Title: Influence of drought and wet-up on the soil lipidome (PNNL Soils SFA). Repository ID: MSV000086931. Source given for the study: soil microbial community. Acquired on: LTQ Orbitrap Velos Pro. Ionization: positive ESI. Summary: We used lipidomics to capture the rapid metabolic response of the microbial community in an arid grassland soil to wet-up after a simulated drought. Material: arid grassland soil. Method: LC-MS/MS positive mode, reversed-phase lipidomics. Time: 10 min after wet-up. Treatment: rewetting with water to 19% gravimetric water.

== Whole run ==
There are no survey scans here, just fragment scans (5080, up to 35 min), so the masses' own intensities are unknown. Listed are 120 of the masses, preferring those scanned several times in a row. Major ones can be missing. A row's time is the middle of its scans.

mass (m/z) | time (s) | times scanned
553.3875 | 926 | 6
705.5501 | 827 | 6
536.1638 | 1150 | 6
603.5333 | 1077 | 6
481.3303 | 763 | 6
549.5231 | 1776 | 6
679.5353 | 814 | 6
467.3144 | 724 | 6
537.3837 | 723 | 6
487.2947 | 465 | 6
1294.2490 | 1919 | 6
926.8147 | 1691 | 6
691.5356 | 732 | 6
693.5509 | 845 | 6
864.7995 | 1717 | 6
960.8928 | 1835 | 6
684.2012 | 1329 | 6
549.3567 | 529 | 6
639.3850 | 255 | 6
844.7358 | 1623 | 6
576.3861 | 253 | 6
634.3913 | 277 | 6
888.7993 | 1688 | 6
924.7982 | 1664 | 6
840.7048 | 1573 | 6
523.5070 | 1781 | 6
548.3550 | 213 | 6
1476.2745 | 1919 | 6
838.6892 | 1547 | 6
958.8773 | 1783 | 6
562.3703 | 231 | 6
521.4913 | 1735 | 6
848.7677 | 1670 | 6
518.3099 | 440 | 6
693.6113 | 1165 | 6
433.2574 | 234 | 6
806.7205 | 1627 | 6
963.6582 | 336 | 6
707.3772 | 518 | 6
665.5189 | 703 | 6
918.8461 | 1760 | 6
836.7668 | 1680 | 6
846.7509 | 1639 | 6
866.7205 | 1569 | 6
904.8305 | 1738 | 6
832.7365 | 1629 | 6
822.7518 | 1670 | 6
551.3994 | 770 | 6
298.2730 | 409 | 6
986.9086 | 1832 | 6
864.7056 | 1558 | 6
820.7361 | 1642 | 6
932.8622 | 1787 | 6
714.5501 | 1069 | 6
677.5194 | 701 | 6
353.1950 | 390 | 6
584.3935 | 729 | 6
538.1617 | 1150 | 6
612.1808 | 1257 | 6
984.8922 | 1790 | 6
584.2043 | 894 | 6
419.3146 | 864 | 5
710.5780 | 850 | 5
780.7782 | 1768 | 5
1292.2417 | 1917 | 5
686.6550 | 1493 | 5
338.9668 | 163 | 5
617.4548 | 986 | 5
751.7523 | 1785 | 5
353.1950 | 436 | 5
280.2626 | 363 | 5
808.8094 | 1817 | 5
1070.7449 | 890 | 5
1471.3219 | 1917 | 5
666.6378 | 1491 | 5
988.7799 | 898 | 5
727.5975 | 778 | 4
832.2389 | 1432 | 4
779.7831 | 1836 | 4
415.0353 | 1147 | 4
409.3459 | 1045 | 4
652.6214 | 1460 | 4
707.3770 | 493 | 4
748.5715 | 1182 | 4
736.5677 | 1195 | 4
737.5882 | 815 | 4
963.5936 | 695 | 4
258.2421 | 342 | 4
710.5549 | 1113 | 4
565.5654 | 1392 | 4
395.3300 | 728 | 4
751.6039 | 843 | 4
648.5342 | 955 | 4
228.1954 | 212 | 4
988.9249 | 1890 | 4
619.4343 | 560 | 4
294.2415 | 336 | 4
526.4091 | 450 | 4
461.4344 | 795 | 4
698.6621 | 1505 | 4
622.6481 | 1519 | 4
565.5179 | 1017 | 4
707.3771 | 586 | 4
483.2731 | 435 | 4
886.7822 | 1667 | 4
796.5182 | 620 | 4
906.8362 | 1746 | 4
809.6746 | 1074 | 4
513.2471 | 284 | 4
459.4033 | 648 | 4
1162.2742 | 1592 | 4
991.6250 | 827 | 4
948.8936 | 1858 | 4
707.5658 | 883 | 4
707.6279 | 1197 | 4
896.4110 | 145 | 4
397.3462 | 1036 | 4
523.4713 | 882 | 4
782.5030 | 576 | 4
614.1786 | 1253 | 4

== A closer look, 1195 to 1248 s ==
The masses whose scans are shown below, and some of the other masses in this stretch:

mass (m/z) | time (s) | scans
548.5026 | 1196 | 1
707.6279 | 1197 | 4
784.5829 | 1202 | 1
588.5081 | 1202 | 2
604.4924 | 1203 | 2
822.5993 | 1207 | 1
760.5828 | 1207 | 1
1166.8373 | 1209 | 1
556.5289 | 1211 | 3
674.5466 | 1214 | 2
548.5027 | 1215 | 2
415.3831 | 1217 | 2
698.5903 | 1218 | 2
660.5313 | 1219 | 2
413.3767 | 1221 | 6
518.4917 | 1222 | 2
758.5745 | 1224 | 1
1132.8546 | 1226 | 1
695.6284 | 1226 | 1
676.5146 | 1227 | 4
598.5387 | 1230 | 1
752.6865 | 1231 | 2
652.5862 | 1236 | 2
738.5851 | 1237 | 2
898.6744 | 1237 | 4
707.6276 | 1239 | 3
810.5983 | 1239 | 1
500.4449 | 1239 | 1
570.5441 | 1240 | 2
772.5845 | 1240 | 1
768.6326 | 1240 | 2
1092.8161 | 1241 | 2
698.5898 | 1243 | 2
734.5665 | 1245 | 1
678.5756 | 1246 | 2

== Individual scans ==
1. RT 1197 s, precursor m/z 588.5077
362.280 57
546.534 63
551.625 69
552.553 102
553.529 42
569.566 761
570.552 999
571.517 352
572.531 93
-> Reads as inorganic or metal-containing ion. A better scan would help confirm this.

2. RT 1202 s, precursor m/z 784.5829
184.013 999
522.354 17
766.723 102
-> Best ion formula, uncertain: C44H83NO8P+. Likely class: Glycerophospholipids.

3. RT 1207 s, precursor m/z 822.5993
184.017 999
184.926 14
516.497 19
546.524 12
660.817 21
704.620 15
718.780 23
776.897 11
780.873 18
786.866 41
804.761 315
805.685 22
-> Best ion formula, uncertain: C47H85NO8P+. A better scan would help confirm this.

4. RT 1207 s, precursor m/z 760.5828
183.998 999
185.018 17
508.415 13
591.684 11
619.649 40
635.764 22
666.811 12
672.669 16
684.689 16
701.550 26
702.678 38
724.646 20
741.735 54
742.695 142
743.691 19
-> Best ion formula, uncertain: C42H83NO8P+. A better scan would help confirm this. Much of the strong signal is not assigned to this ion.

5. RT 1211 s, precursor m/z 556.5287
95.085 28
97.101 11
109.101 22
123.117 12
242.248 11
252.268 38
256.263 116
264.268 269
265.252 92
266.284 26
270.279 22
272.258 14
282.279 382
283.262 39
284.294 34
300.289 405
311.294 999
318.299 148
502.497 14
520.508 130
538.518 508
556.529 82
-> C34H70NO4+; most likely C34H69NO4 as [M+H]+. No structure assigned. Likely class: Sphingolipids.

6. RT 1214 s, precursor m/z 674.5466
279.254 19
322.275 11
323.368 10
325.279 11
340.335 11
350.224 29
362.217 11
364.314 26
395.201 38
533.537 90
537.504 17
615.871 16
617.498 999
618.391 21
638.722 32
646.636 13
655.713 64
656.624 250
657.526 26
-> Best ion formula, uncertain: C38H77NO6P+. A better scan would help confirm this.

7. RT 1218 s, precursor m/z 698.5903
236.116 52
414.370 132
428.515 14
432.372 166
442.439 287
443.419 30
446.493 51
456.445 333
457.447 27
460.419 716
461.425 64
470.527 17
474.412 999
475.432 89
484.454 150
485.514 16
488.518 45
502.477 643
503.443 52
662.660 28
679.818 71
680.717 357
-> Composition C41H80NO7+; not identified further. A better scan would help confirm this.

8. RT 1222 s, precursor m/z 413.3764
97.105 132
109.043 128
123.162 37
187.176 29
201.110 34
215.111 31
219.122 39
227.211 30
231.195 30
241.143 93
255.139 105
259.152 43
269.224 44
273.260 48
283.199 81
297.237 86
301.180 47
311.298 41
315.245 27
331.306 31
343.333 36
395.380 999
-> Best ion formula, uncertain: C29H49O+. Much of the strong signal is not assigned to this ion.

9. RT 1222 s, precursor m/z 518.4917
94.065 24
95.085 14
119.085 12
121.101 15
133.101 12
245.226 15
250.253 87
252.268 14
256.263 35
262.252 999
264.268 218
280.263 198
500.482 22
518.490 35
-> C34H64NO2+; most likely C34H65NO3 as [M+H-H2O]+. No structure assigned.

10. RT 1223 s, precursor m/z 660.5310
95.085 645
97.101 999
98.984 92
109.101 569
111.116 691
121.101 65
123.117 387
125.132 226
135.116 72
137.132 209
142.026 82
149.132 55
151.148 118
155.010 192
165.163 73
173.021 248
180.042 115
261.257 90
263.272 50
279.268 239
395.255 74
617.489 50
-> A weak lead: PE O-32:2, C37H74NO6P, [M+H]+.

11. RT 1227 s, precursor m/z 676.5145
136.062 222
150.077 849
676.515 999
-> Reads as inorganic or metal-containing ion. A better scan would help confirm this.

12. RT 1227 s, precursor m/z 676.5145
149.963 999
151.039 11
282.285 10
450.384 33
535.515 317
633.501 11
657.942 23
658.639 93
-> Reads as inorganic or metal-containing ion.

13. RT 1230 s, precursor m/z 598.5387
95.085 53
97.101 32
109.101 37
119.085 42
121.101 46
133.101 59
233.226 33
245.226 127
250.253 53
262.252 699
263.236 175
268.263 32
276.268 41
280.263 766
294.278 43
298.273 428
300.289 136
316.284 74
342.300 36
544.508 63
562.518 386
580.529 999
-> A weak lead: Cer 36:1;O4, C36H71NO5, [M+H]+.

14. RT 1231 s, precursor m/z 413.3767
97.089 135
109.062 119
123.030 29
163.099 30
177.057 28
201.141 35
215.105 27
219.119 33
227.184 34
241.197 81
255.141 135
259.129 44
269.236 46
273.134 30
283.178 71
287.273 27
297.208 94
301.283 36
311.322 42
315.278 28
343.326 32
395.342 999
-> Composition C29H49O+; not identified further. A better scan would help confirm this. Much of the strong signal is not assigned to this ion.

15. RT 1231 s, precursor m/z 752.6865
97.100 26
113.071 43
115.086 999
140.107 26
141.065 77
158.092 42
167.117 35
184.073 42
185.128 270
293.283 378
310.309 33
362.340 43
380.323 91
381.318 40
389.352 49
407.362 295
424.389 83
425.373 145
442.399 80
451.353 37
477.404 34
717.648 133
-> Precursor loses H2O + NH3 to 717.648. By mass alone: 141.065 C6H9N2O2+, 115.086 C5H11N2O+.

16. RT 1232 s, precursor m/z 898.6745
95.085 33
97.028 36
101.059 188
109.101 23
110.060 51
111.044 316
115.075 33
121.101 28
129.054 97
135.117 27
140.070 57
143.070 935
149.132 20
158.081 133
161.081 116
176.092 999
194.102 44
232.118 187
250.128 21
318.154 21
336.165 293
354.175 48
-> By mass alone: 161.081 C7H13O4+, 158.081 C7H12NO3+, 143.070 C7H11O3+, 111.044 C6H7O2+, 101.059 C5H9O2+.

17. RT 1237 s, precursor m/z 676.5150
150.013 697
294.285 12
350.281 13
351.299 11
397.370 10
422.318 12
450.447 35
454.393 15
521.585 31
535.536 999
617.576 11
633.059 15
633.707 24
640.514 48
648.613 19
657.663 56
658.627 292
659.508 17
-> Reads as inorganic or metal-containing ion. A better scan would help confirm this.

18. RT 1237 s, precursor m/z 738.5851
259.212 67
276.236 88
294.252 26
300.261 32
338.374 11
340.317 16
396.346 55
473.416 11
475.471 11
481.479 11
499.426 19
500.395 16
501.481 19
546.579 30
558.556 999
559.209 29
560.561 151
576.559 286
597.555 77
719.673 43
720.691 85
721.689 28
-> Composition C43H80NO8+; not identified further. A better scan would help confirm this.

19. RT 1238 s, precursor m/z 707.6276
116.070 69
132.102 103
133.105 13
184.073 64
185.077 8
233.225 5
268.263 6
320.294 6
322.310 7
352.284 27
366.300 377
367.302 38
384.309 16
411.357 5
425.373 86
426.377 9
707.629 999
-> Formula candidates: C43H83N2O5+ 0.82. By mass alone: 132.102 C6H14NO2+, 116.070 C5H10NO2+.

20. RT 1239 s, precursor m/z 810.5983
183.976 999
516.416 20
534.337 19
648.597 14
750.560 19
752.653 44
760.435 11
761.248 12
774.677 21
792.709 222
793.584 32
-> Best ion formula, uncertain: C46H85NO8P+.

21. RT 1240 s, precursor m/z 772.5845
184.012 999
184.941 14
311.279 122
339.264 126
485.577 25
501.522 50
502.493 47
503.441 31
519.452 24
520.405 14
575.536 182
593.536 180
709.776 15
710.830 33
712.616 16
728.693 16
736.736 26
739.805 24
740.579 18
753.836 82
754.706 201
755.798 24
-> Best ion formula, uncertain: C43H83NO8P+. A better scan would help confirm this.

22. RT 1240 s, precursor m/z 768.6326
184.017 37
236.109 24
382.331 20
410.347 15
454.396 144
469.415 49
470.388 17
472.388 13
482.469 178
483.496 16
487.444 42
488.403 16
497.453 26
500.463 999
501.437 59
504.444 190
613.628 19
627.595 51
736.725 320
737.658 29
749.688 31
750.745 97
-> Best ion formula, uncertain: C45H86NO8+. A better scan would help confirm this.

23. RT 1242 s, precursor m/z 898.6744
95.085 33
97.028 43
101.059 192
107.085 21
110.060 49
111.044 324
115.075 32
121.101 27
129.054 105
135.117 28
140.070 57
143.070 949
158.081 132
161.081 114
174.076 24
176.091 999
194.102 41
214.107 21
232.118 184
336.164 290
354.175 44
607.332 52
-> By mass alone: 161.081 C7H13O4+, 158.081 C7H12NO3+, 143.070 C7H11O3+, 111.044 C6H7O2+, 101.059 C5H9O2+.

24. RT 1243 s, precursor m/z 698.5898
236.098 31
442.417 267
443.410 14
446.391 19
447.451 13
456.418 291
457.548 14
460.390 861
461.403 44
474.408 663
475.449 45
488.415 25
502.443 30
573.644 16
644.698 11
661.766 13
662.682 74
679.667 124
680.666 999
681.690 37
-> Composition C41H80NO7+; not identified further. A better scan would help confirm this. Much of the strong signal is not assigned to this ion.

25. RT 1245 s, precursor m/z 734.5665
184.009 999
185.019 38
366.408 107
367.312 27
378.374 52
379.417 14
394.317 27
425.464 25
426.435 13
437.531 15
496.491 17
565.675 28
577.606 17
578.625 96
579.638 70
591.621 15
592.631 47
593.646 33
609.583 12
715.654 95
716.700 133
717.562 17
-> Composition C40H81NO8P+; not identified further.

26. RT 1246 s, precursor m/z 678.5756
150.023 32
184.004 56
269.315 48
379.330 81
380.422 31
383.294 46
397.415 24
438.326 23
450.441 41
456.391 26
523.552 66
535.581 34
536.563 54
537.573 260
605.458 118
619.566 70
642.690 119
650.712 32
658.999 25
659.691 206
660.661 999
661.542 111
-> Composition C38H81NO6P+; not identified further. A better scan would help confirm this.

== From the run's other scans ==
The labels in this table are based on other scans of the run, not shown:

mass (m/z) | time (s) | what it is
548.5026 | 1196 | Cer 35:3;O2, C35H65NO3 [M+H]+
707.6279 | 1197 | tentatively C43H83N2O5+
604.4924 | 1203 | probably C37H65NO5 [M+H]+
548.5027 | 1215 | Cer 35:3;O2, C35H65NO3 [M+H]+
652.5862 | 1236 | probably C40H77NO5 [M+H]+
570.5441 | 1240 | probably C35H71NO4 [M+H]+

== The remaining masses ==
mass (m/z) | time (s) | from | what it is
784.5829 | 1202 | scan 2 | tentatively C44H83NO8P+
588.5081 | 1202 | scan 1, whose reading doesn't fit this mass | unknown
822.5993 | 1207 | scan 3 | tentatively C47H85NO8P+
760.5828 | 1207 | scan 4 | tentatively C42H83NO8P+ (the spectrum may be mixed)
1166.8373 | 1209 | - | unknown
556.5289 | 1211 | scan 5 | probably C34H69NO4 [M+H]+
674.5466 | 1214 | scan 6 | tentatively C38H77NO6P+
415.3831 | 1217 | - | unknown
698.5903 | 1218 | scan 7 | probably C41H80NO7+
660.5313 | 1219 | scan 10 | tentatively PE O-32:2, C37H74NO6P [M+H]+
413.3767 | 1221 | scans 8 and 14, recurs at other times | tentatively C29H49O+ (the spectrum may be mixed) (perhaps background, or a peak's tail)
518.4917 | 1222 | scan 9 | probably C34H65NO3 [M+H-H2O]+
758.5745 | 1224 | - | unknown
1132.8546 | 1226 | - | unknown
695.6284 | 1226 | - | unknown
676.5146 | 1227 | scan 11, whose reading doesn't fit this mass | unknown
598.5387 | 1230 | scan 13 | tentatively Cer 36:1;O4, C36H71NO5 [M+H]+
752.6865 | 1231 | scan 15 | unknown
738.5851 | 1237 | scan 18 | probably C43H80NO8+
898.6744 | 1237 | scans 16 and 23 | unknown
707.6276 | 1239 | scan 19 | unknown
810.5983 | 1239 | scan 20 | tentatively C46H85NO8P+
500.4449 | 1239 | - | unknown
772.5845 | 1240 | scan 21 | tentatively C43H83NO8P+
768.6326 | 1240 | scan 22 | tentatively C45H86NO8+
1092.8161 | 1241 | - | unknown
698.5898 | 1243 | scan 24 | probably C41H80NO7+ (the spectrum may be mixed)
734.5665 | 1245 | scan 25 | probably C40H81NO8P+
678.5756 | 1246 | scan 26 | probably C38H81NO6P+